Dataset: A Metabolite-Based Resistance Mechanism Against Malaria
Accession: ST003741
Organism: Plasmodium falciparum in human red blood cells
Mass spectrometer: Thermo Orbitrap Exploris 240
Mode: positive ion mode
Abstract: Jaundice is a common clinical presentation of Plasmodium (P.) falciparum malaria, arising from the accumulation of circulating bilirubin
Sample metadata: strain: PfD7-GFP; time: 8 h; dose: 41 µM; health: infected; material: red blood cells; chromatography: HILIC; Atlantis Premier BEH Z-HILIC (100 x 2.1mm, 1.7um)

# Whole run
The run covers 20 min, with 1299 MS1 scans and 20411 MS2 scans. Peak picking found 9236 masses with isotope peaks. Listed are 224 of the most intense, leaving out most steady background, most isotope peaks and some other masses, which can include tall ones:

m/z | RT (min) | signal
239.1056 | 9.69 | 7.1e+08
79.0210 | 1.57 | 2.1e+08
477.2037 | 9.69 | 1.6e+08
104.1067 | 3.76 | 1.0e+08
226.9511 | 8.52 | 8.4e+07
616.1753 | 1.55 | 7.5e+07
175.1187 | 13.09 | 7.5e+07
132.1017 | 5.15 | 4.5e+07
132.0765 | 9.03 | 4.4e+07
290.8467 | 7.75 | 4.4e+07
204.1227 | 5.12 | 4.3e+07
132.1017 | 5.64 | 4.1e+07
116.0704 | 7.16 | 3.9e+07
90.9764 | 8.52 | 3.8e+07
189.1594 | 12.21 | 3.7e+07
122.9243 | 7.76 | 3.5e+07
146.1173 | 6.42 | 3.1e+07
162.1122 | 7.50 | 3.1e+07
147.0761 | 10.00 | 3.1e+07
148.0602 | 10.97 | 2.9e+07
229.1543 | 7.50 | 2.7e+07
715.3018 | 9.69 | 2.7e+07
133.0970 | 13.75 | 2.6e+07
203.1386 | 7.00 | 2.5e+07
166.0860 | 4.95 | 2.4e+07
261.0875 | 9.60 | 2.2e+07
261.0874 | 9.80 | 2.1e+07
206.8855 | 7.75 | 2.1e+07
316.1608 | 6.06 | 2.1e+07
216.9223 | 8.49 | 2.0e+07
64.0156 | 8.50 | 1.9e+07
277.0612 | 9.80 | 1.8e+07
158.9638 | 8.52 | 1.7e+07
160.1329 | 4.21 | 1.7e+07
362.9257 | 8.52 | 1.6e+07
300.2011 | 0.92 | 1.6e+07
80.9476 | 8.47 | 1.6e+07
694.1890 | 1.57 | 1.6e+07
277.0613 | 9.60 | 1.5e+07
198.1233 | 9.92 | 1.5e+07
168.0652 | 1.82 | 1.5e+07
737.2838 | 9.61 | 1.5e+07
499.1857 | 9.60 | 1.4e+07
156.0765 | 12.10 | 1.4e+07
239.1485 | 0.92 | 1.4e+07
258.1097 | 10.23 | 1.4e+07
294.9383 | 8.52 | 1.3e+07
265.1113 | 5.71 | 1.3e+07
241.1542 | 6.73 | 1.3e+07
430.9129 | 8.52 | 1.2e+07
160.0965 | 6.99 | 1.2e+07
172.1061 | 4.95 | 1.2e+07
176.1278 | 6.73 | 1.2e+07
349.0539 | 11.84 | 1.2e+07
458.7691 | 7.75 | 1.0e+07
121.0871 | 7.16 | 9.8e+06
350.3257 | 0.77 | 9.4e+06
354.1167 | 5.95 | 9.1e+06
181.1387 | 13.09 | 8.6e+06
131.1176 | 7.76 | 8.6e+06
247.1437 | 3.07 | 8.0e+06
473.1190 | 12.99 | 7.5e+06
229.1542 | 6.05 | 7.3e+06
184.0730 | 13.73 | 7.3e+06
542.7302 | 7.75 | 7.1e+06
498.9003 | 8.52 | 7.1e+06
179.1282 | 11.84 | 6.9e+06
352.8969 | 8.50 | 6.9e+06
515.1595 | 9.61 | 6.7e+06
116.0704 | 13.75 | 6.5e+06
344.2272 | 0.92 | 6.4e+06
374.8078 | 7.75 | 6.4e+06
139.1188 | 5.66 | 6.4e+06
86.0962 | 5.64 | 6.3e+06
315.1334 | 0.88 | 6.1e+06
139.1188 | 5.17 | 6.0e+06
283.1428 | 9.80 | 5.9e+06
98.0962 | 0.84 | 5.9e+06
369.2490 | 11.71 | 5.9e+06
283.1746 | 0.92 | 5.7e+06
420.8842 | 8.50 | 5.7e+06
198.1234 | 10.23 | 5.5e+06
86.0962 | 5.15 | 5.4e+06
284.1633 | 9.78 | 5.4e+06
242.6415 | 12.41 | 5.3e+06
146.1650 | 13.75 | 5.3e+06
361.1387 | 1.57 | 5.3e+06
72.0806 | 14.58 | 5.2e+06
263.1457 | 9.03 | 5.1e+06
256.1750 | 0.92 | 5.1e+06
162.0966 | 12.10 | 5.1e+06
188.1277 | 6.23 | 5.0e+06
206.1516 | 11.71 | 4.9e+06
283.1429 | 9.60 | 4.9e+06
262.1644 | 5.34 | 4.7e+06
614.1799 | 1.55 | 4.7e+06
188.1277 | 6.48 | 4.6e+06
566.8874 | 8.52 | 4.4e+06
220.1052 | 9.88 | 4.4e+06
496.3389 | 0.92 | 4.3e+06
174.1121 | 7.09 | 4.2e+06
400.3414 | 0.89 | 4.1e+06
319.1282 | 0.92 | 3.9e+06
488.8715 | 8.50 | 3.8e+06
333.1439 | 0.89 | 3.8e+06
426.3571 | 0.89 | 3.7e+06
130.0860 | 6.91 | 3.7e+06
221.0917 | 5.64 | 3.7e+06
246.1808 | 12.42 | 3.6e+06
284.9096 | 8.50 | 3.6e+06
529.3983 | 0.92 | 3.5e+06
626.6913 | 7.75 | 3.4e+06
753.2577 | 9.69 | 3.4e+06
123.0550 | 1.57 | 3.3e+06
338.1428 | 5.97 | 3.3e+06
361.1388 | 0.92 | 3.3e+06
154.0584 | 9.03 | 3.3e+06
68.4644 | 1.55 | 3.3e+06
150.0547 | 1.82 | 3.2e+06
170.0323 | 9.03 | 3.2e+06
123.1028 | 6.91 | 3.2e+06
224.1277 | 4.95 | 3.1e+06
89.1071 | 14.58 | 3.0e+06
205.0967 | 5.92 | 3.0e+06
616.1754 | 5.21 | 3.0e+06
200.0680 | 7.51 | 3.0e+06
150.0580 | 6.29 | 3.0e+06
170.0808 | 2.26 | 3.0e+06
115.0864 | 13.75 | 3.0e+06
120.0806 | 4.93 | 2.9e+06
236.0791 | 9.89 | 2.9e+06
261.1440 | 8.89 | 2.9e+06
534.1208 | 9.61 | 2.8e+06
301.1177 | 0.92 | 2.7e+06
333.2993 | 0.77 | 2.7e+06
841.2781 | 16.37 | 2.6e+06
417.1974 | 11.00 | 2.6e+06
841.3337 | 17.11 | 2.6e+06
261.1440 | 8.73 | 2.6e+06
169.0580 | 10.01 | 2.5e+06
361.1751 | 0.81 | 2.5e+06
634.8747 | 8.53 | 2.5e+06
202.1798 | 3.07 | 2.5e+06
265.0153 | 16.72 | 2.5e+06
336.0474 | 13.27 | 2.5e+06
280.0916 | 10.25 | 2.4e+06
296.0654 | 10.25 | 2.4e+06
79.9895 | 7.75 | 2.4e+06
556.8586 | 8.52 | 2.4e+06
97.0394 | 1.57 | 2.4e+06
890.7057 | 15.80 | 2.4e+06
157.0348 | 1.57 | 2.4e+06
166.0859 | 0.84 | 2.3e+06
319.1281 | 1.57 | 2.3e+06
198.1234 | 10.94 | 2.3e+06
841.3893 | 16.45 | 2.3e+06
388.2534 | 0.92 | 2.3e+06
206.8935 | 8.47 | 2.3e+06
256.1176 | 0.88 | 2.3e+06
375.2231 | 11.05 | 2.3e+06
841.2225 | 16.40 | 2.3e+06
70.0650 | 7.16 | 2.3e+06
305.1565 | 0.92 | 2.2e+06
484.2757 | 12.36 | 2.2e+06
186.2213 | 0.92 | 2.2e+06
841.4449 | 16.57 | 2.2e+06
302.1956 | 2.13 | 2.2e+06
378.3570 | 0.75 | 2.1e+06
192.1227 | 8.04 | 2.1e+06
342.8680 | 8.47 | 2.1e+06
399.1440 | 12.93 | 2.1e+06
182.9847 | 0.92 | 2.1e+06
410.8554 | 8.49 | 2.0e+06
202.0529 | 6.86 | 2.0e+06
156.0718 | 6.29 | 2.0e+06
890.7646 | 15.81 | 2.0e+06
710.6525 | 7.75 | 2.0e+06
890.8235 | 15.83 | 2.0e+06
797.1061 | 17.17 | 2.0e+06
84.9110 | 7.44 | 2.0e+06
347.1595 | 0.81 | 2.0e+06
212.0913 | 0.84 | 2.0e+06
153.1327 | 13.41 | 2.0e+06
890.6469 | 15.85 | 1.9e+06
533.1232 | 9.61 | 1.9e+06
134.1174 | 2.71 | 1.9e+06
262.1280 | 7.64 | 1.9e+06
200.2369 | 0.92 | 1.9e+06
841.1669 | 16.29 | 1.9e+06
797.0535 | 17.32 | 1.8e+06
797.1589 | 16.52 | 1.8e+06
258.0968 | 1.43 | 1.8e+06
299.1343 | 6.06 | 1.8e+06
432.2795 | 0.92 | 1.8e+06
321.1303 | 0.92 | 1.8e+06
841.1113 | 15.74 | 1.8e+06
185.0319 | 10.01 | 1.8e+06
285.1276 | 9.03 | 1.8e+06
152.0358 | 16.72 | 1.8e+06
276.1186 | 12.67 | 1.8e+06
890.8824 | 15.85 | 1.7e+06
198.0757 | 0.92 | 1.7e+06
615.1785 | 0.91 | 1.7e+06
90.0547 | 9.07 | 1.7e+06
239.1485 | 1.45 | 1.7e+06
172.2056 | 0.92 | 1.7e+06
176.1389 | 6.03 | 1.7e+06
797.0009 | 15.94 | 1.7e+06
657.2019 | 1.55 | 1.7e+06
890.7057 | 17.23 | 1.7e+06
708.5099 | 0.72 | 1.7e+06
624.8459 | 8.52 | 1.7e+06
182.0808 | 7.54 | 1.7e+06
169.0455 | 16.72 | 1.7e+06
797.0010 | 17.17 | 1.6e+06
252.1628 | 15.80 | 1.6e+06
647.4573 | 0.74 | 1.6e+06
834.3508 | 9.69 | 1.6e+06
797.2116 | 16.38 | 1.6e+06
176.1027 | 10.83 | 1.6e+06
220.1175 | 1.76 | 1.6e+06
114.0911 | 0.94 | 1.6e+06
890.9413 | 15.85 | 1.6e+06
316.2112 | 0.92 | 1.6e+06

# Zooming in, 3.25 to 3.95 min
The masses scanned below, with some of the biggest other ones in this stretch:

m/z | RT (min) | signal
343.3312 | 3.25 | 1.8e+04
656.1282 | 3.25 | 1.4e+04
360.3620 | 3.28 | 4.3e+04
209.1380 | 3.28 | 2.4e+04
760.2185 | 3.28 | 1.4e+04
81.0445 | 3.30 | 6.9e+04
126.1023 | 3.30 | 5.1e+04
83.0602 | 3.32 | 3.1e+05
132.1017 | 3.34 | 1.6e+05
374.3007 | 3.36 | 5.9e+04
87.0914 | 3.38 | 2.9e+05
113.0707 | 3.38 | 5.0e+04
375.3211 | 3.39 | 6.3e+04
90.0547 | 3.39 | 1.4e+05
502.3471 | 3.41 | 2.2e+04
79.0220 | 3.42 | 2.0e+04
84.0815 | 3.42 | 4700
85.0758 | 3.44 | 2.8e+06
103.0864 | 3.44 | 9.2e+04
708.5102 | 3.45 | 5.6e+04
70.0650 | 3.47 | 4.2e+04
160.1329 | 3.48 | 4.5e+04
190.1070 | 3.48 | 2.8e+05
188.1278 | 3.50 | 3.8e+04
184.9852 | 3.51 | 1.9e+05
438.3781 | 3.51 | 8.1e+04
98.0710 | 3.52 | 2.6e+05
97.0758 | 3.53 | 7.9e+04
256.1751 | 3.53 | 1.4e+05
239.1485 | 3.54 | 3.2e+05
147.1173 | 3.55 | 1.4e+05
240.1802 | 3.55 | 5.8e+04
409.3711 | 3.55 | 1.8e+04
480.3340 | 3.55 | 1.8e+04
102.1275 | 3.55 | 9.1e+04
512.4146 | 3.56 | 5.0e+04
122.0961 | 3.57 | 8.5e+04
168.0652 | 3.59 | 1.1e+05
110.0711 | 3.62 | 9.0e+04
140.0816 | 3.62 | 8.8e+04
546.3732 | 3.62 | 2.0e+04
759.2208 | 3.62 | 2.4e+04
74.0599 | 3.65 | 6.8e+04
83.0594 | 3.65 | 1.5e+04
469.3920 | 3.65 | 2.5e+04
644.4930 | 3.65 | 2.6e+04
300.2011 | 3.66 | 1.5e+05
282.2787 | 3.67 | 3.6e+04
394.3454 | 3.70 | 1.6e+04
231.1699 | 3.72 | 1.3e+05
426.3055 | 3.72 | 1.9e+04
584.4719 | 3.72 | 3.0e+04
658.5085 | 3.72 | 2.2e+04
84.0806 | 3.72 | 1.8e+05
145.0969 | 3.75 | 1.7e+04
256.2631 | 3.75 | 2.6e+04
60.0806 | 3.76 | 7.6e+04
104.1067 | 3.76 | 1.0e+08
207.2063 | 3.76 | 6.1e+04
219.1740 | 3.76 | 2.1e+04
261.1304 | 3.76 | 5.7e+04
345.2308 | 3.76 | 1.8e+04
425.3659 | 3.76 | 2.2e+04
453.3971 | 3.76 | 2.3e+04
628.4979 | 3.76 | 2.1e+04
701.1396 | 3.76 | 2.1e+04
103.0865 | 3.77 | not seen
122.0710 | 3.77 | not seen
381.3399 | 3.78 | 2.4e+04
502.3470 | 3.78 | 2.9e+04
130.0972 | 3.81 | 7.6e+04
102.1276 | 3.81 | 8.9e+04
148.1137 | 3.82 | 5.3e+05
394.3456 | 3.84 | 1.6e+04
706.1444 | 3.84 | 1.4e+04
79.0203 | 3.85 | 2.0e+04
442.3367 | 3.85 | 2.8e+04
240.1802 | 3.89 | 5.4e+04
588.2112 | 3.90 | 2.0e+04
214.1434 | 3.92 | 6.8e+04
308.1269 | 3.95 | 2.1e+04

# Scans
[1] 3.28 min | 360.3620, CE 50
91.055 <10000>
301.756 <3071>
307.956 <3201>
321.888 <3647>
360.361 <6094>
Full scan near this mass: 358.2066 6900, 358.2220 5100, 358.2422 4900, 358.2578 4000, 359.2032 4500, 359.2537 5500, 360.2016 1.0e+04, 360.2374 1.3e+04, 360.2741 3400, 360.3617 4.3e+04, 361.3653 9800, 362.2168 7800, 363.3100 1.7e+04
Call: Ion formula C25H46N+; adduct and structure open. Confidence 0.93.
Peak formulas, by exact mass:
  m/z 360.361 C25H46N+ (precursor)
  m/z 91.055 C7H7+

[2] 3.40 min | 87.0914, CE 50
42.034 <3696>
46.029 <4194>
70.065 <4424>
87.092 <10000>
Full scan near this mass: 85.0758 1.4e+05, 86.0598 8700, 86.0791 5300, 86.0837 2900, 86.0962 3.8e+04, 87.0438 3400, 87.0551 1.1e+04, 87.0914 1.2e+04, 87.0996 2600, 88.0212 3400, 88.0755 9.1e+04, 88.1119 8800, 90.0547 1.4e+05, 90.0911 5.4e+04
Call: C4H11N2+; most likely C4H10N2 as [M+H]+. No structure assigned. Confidence 0.94.
Peak formulas, by exact mass:
  m/z 87.092 C4H11N2+ (precursor)
  m/z 70.065 C4H8N+ (loss of NH3)
  m/z 42.034 C2H4N+ (loss of C2H7N)
Candidates for C4H10N2 [M+H]+, with the chance of each:
  N'-ethylethene-1,2-diamine, CCNC=CN (8%)
  Piperazine, C1CNCCN1 (8%)
  N'-ethylethanimidamide, CCN=C(C)N (4%)
  not listed (80%)

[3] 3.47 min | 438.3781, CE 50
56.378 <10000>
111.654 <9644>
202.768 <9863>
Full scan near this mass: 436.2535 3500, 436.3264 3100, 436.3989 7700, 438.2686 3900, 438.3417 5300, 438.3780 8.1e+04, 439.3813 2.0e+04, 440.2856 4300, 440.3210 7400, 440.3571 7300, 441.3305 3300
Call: Ion formula probably C23H52NO6+. This scan alone may not settle the call. Much of the strong signal is not assigned to this ion.

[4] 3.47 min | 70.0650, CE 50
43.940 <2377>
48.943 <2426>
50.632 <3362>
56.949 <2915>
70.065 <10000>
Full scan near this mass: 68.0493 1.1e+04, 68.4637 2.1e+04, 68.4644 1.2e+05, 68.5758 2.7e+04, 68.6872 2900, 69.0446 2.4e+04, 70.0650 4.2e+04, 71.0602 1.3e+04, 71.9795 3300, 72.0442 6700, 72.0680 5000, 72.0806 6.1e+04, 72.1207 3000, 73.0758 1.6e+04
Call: Ion formula C4H8N+; adduct and structure open. May be an in-source fragment. Much of the strong signal is not assigned to this ion.

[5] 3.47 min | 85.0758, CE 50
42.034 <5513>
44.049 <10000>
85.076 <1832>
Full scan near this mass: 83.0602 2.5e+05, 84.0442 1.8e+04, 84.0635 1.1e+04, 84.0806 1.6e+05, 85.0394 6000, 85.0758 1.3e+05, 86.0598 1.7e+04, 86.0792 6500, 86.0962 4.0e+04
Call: Ion formula C4H9N2+; adduct and structure open. Confidence 0.98.
Peak formulas, by exact mass:
  m/z 85.076 C4H9N2+ (precursor)
  m/z 44.049 C2H6N+ (loss of C2H3N)
  m/z 42.034 C2H4N+ (loss of C2H5N)

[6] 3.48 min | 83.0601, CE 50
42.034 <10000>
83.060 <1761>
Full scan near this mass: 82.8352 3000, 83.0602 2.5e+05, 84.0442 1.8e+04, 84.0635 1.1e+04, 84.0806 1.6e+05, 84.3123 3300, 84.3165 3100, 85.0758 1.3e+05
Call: Ion formula C4H7N2+; adduct and structure open. This scan alone may not settle the call. Confidence 0.97.
Peak formulas, by exact mass:
  m/z 83.060 C4H7N2+ (precursor)
  m/z 42.034 C2H4N+ (loss of C2H3N)

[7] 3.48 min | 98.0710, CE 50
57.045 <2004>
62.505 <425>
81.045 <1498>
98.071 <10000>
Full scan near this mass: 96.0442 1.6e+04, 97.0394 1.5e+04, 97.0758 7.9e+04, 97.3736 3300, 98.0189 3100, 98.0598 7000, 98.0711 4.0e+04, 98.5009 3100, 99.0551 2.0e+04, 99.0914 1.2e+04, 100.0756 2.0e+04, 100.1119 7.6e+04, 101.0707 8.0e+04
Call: Ion formula C4H8N3+; adduct and structure open. Confidence 1.00.
Peak formulas, by exact mass:
  m/z 98.071 C4H8N3+ (precursor)
  m/z 81.045 C4H5N2+ (loss of NH3)
  m/z 57.045 C2H5N2+ (loss of C2H3N)

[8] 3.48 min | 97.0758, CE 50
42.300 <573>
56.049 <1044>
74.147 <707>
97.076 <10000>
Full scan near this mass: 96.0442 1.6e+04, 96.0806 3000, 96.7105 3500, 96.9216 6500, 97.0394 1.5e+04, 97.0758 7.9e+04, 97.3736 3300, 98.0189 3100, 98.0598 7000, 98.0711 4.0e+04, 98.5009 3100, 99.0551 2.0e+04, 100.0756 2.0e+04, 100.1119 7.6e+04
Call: Ion formula C5H9N2+; adduct and structure open. This scan alone may not settle the call.

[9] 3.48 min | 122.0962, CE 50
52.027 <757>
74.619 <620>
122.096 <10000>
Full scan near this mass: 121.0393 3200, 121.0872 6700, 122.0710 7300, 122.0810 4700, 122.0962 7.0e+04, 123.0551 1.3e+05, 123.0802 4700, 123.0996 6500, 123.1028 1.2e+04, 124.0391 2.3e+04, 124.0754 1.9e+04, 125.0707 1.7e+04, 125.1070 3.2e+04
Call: Ion formula probably C8H12N+. This scan alone may not settle the call.

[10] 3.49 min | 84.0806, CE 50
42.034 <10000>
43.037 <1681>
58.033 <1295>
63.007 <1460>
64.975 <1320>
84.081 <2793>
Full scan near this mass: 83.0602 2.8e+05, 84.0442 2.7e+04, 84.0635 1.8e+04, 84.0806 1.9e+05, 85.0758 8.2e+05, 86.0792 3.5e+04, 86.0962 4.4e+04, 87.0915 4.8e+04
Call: Ion formula C5H10N+; adduct and structure open. May be an in-source fragment. Confidence 0.99.
Peak formulas, by exact mass:
  m/z 84.081 C5H10N+ (precursor)
  m/z 42.034 C2H4N+ (loss of C3H6)

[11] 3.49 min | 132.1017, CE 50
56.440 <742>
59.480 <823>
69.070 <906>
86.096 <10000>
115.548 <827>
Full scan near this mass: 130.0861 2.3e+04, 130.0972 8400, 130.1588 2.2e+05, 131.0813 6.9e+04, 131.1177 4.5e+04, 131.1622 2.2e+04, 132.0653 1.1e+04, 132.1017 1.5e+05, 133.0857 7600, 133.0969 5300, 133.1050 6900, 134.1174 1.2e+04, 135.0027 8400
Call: [M+H]+ of C6H13NO2; a weak lead is Isoleucine, CCC(C)C(N)C(=O)O or something close to it. Confidence 0.53. Likely class: Carboxylic acids and derivatives.
Peak formulas, by exact mass:
  m/z 86.096 C5H12N+ (loss of CH2O2)
  m/z 69.070 C5H9+ (loss of CH5NO2)
Candidates for C6H13NO2 [M+H]+, with the chance of each:
  Isoleucine, CCC(C)C(N)C(=O)O (30%)
  Leucine, CC(C)CC(N)C(=O)O (9%)
  Norleucine, CCCCC(N)C(=O)O (3%)
  not listed (58%)

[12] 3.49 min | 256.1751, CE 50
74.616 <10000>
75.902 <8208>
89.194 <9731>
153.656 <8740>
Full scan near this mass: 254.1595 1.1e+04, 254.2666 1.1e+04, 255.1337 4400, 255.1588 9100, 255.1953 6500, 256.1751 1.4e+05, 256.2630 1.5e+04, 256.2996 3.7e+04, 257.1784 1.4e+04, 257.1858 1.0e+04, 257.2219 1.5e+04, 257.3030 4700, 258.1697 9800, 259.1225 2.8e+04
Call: Ion formula C10H26NO6+; adduct and structure open. This ion alone may not settle the call. Much of the strong signal is not assigned to this ion.

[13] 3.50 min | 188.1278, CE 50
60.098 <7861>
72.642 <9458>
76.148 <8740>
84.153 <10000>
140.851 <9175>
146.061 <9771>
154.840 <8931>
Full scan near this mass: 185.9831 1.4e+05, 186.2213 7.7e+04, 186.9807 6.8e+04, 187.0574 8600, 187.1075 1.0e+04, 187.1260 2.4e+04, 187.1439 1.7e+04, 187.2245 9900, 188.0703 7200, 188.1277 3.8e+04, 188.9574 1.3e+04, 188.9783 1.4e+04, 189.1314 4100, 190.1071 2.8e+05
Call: Ion formula probably C9H18NO3+. Much of the strong signal is not assigned to this ion.

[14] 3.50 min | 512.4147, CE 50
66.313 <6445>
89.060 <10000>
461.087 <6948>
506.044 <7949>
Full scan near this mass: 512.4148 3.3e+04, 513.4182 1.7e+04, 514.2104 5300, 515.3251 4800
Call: Ion formula probably C26H58NO8+. Much of the strong signal is not assigned to this ion.

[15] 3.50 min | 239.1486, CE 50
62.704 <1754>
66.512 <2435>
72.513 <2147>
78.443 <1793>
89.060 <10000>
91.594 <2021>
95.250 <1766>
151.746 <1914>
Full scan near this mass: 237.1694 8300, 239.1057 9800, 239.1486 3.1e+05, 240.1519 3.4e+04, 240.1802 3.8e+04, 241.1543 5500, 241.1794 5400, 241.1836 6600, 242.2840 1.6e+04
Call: Ion formula C10H23O6+; adduct and structure open. This scan alone may not settle the call. Much of the strong signal is not assigned to this ion.

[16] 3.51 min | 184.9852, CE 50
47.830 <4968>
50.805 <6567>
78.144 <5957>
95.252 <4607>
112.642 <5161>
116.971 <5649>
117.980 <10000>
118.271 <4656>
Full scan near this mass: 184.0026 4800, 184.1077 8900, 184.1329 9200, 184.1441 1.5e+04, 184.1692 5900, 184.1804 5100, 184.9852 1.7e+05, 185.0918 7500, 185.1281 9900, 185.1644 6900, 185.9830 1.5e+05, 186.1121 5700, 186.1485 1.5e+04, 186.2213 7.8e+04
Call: Reads as inorganic or metal-containing ion. This scan alone may not settle the call. Confidence 0.78.

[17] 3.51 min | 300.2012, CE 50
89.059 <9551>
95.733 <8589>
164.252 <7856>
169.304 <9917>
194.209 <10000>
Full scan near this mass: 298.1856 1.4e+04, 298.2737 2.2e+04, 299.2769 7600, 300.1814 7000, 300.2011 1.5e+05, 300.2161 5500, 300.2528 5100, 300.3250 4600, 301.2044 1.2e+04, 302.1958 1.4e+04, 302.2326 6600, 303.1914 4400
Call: Ion formula C12H30NO7+; adduct and structure open. This scan alone may not settle the call. Much of the strong signal is not assigned to this ion.

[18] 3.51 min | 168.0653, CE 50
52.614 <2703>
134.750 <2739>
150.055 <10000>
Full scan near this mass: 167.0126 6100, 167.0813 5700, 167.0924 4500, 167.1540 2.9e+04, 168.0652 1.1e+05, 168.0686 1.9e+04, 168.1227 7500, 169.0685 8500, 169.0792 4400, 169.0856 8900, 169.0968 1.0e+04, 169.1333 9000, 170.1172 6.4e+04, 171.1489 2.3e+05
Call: C8H10NO3+; most likely C8H9NO3 as [M+H]+. No structure assigned. This scan alone may not settle the call. Confidence 0.84.
Peak formulas, by exact mass:
  m/z 150.055 C8H8NO2+ (loss of H2O)
Candidates for C8H9NO3 [M+H]+, with the chance of each:
  Pyridoxal, Cc1ncc(CO)c(C=O)c1O (26%)
  not listed (74%)

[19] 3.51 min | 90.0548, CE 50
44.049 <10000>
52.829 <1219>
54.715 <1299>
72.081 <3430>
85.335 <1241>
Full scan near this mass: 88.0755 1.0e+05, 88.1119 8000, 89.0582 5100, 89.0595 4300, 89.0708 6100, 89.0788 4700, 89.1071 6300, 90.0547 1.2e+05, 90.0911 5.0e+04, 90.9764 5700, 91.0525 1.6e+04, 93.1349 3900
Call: [M+H]+ of C3H7NO2; best candidate, uncertain: Alanine, CC(N)C(=O)O. Confidence 0.51. Likely class: Carboxylic acids and derivatives.
Peak formulas, by exact mass:
  m/z 44.049 C2H6N+ (loss of CH2O2)
Candidates for C3H7NO2 [M+H]+, with the chance of each:
  Alanine, CC(N)C(=O)O (51%)
  Sarcosine, CNCC(=O)O (13%)
  not listed (36%)

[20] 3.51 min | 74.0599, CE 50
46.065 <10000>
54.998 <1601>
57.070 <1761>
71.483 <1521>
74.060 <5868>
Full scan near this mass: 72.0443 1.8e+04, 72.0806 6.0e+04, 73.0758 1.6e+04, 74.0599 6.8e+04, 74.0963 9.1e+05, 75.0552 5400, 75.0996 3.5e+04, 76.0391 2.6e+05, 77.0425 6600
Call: Ion formula C3H8NO+; adduct and structure open. Confidence 1.00. The spectrum may be mixed.
Peak formulas, by exact mass:
  m/z 74.060 C3H8NO+ (precursor)
  m/z 46.065 C2H8N+ (loss of CO)
Candidates for C3H7NO [M+H]+, with the chance of each:
  Dimethylformamide, CN(C)C=O (8%)
  N-Methylacetamide, CNC(C)=O (5%)
  Propanamide, CCC(N)=O (4%)
  2-methyloxiran-2-amine, CC1(N)CO1 (4%)
  not listed (79%)

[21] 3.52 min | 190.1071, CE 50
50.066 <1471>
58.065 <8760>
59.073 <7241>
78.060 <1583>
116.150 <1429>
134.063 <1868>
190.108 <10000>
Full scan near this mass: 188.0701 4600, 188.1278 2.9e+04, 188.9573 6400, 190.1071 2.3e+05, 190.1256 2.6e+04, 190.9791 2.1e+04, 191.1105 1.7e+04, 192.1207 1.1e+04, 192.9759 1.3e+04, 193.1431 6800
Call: Ion formula C8H16NO4+; adduct and structure open. Confidence 0.99.
Peak formulas, by exact mass:
  m/z 190.108 C8H16NO4+ (precursor)
  m/z 58.065 C3H8N+ (loss of C5H8O4)

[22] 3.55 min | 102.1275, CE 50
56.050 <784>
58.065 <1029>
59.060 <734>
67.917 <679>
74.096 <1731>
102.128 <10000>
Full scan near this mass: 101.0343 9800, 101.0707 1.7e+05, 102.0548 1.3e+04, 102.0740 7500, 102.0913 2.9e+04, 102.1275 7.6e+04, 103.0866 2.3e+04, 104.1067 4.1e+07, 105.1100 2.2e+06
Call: C6H16N+; most likely C6H15N as [M+H]+. No structure assigned. Confidence 0.91.
Peak formulas, by exact mass:
  m/z 102.128 C6H16N+ (precursor)
  m/z 74.096 C4H12N+ (loss of C2H4)
  m/z 58.065 C3H8N+ (loss of C3H8)
Candidates for C6H15N [M+H]+, with the chance of each:
  Triethylamine, CCN(CC)CC (41%)
  hexylamine, CCCCCCN (17%)
  methanidyl(pentan-2-yl)azanium, [CH2-][NH2+]C(C)CCC (6%)
  not listed (36%)

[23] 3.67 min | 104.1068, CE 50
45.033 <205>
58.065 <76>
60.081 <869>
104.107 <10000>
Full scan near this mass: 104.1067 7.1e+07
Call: Choline, C[N+](C)(C)CCO; C5H14NO, [M]+. No standard was run. Confidence 0.94.
Peak formulas, by exact mass:
  m/z 104.107 C5H14NO+ (precursor)
  m/z 60.081 C3H10N+ protonated trimethylamine
  m/z 58.065 C3H8N+ dimethyliminium
  m/z 45.033 C2H5O+ (loss of C3H9N)
Candidates for C5H14NO [M]+, with the chance of each:
  Choline, C[N+](C)(C)CCO (94%)
  not listed (6%)

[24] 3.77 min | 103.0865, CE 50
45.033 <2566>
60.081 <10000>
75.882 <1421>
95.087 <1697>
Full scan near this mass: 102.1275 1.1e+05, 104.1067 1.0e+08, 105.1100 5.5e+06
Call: C4H11N2O+; most likely C4H10N2O as [M+H]+. No structure assigned. Confidence 0.92.
Peak formulas, by exact mass:
  m/z 60.081 C3H10N+ (loss of HNCO)
  m/z 45.033 C2H5O+ (loss of C2H6N2)
Candidates, with the chance of each:
  propylurea, CCCNC(N)=O as [M+H]+ (15%)
  carbamoyl(trimethyl)azanium, C[N+](C)(C)C(N)=O as [M]+ (6%)
  not listed (79%)

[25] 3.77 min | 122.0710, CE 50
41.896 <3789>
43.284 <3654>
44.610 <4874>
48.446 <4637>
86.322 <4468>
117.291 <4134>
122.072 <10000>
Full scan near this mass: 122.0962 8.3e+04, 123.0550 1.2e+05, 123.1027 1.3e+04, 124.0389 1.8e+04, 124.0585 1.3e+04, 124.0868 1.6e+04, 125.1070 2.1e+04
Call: Ion formula probably C6H8N3+. This ion alone may not settle the call.

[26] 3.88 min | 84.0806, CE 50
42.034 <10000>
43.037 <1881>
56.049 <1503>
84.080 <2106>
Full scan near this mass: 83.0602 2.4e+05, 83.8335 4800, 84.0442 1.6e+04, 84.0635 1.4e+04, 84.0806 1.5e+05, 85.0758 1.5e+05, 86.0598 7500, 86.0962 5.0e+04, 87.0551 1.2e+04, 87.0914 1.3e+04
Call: Ion formula C5H10N+; adduct and structure open. May be an in-source fragment. Confidence 0.99.
Peak formulas, by exact mass:
  m/z 84.080 C5H10N+ (precursor)
  m/z 56.049 C3H6N+ (loss of C2H4)
  m/z 42.034 C2H4N+ (loss of C3H6)

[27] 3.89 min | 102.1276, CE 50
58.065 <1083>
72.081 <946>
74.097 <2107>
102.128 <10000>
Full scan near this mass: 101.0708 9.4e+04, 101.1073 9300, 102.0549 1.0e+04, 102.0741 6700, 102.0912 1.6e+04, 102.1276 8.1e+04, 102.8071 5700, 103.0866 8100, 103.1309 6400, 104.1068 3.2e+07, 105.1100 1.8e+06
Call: C6H16N+; most likely C6H15N as [M+H]+. No structure assigned. Confidence 0.92. Likely class: Organonitrogen compounds.
Peak formulas, by exact mass:
  m/z 102.128 C6H16N+ (precursor)
  m/z 74.097 C4H12N+ (loss of C2H4)
  m/z 72.081 C4H10N+ (loss of C2H6)
  m/z 58.065 C3H8N+ (loss of C3H8)
Candidates for C6H15N [M+H]+, with the chance of each:
  Triethylamine, CCN(CC)CC (45%)
  not listed (55%)

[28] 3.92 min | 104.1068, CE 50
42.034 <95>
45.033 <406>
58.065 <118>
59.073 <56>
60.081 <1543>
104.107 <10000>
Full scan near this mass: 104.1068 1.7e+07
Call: Choline, C[N+](C)(C)CCO; C5H14NO, [M]+. No standard was run. Confidence 0.94.
Peak formulas, by exact mass:
  m/z 104.107 C5H14NO+ (precursor)
  m/z 60.081 C3H10N+ protonated trimethylamine
  m/z 58.065 C3H8N+ dimethyliminium
  m/z 45.033 C2H5O+ (loss of C3H9N)
  m/z 42.034 C2H4N+
Candidates for C5H14NO [M]+, with the chance of each:
  Choline, C[N+](C)(C)CCO (94%)
  not listed (6%)

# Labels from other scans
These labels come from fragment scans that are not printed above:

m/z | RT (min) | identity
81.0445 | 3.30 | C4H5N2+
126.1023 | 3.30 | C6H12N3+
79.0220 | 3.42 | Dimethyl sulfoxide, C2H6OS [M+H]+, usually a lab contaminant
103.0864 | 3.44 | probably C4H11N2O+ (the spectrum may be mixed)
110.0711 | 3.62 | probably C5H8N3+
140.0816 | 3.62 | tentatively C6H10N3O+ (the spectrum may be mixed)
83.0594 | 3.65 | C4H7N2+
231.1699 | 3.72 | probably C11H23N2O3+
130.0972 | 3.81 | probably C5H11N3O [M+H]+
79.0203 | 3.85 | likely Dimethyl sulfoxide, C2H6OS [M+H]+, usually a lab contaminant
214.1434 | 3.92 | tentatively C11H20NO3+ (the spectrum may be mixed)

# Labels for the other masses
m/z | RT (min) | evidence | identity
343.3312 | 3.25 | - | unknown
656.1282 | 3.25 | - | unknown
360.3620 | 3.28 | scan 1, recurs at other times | C25H46N+ (perhaps background, or a peak's tail)
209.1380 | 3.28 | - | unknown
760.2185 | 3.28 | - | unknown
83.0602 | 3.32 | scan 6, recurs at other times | probably C4H7N2+ (perhaps background, or a peak's tail)
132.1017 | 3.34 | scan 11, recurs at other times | tentatively Isoleucine or an isomer, C6H13NO2 [M+H]+ (perhaps background, or a peak's tail)
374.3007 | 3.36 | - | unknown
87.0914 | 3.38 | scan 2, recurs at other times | probably C4H10N2 [M+H]+ (perhaps background, or a peak's tail)
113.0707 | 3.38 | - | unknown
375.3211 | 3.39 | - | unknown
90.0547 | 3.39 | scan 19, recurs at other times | tentatively Alanine, C3H7NO2 [M+H]+ (perhaps background, or a peak's tail)
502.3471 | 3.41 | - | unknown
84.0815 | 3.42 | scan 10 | C5H10N+
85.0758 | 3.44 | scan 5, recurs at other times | C4H9N2+ (perhaps background, or a peak's tail)
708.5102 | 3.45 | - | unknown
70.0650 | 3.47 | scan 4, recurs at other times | probably C4H8N+ (the spectrum may be mixed) (perhaps background, or a peak's tail)
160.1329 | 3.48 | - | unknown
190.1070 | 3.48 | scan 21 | C8H16NO4+
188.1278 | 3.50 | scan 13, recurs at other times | tentatively C9H18NO3+ (the spectrum may be mixed) (perhaps background, or a peak's tail)
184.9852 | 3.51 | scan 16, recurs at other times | probably an inorganic or metal-containing ion (perhaps background, or a peak's tail)
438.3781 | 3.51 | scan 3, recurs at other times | tentatively C23H52NO6+ (the spectrum may be mixed) (perhaps background, or a peak's tail)
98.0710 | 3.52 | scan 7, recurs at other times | C4H8N3+ (perhaps background, or a peak's tail)
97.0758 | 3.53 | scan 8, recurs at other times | probably C5H9N2+ (perhaps background, or a peak's tail)
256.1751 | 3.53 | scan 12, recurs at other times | probably C10H26NO6+ (the spectrum may be mixed) (perhaps background, or a peak's tail)
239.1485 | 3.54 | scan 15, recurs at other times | probably C10H23O6+ (the spectrum may be mixed) (perhaps background, or a peak's tail)
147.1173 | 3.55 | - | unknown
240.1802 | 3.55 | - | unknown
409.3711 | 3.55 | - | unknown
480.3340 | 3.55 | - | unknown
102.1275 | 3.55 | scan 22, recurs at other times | probably C6H15N [M+H]+ (perhaps background, or a peak's tail)
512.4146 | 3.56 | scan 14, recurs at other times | tentatively C26H58NO8+ (the spectrum may be mixed) (perhaps background, or a peak's tail)
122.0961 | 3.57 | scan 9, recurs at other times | tentatively C8H12N+ (perhaps background, or a peak's tail)
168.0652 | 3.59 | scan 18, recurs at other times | probably C8H9NO3 [M+H]+ (perhaps background, or a peak's tail)
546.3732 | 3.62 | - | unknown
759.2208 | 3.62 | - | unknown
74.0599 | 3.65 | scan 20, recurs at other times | C3H8NO+ (the spectrum may be mixed) (perhaps background, or a peak's tail)
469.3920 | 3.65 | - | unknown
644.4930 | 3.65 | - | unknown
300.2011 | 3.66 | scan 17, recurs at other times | probably C12H30NO7+ (the spectrum may be mixed) (perhaps background, or a peak's tail)
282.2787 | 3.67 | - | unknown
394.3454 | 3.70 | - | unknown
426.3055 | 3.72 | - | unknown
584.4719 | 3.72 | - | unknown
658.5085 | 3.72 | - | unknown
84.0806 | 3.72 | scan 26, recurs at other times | C5H10N+ (perhaps background, or a peak's tail)
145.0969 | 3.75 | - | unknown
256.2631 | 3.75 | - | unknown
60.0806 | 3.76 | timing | probably an in-source fragment of the molecule that gives 104.1067 (Choline)
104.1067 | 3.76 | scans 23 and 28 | Choline, C5H14NO [M]+
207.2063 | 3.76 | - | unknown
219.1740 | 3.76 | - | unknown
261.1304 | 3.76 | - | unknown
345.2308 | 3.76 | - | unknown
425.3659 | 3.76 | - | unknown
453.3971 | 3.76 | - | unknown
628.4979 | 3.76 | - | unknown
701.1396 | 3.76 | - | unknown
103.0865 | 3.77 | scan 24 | probably C4H10N2O [M+H]+ (not in the survey scan, so doubtful)
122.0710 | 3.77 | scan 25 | tentatively C6H8N3+ (not in the survey scan, so doubtful)
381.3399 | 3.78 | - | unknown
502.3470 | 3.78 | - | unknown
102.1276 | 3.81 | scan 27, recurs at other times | probably C6H15N [M+H]+ (perhaps background, or a peak's tail)
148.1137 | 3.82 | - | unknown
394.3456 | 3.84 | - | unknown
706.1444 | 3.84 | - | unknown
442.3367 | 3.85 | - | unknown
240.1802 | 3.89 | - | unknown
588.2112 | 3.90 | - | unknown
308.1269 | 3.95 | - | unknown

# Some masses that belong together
- At 3.76 min, 2 masses probably come from one molecule, Choline (C5H14NO): 104.1067 [M]+ and 60.0806 fragment.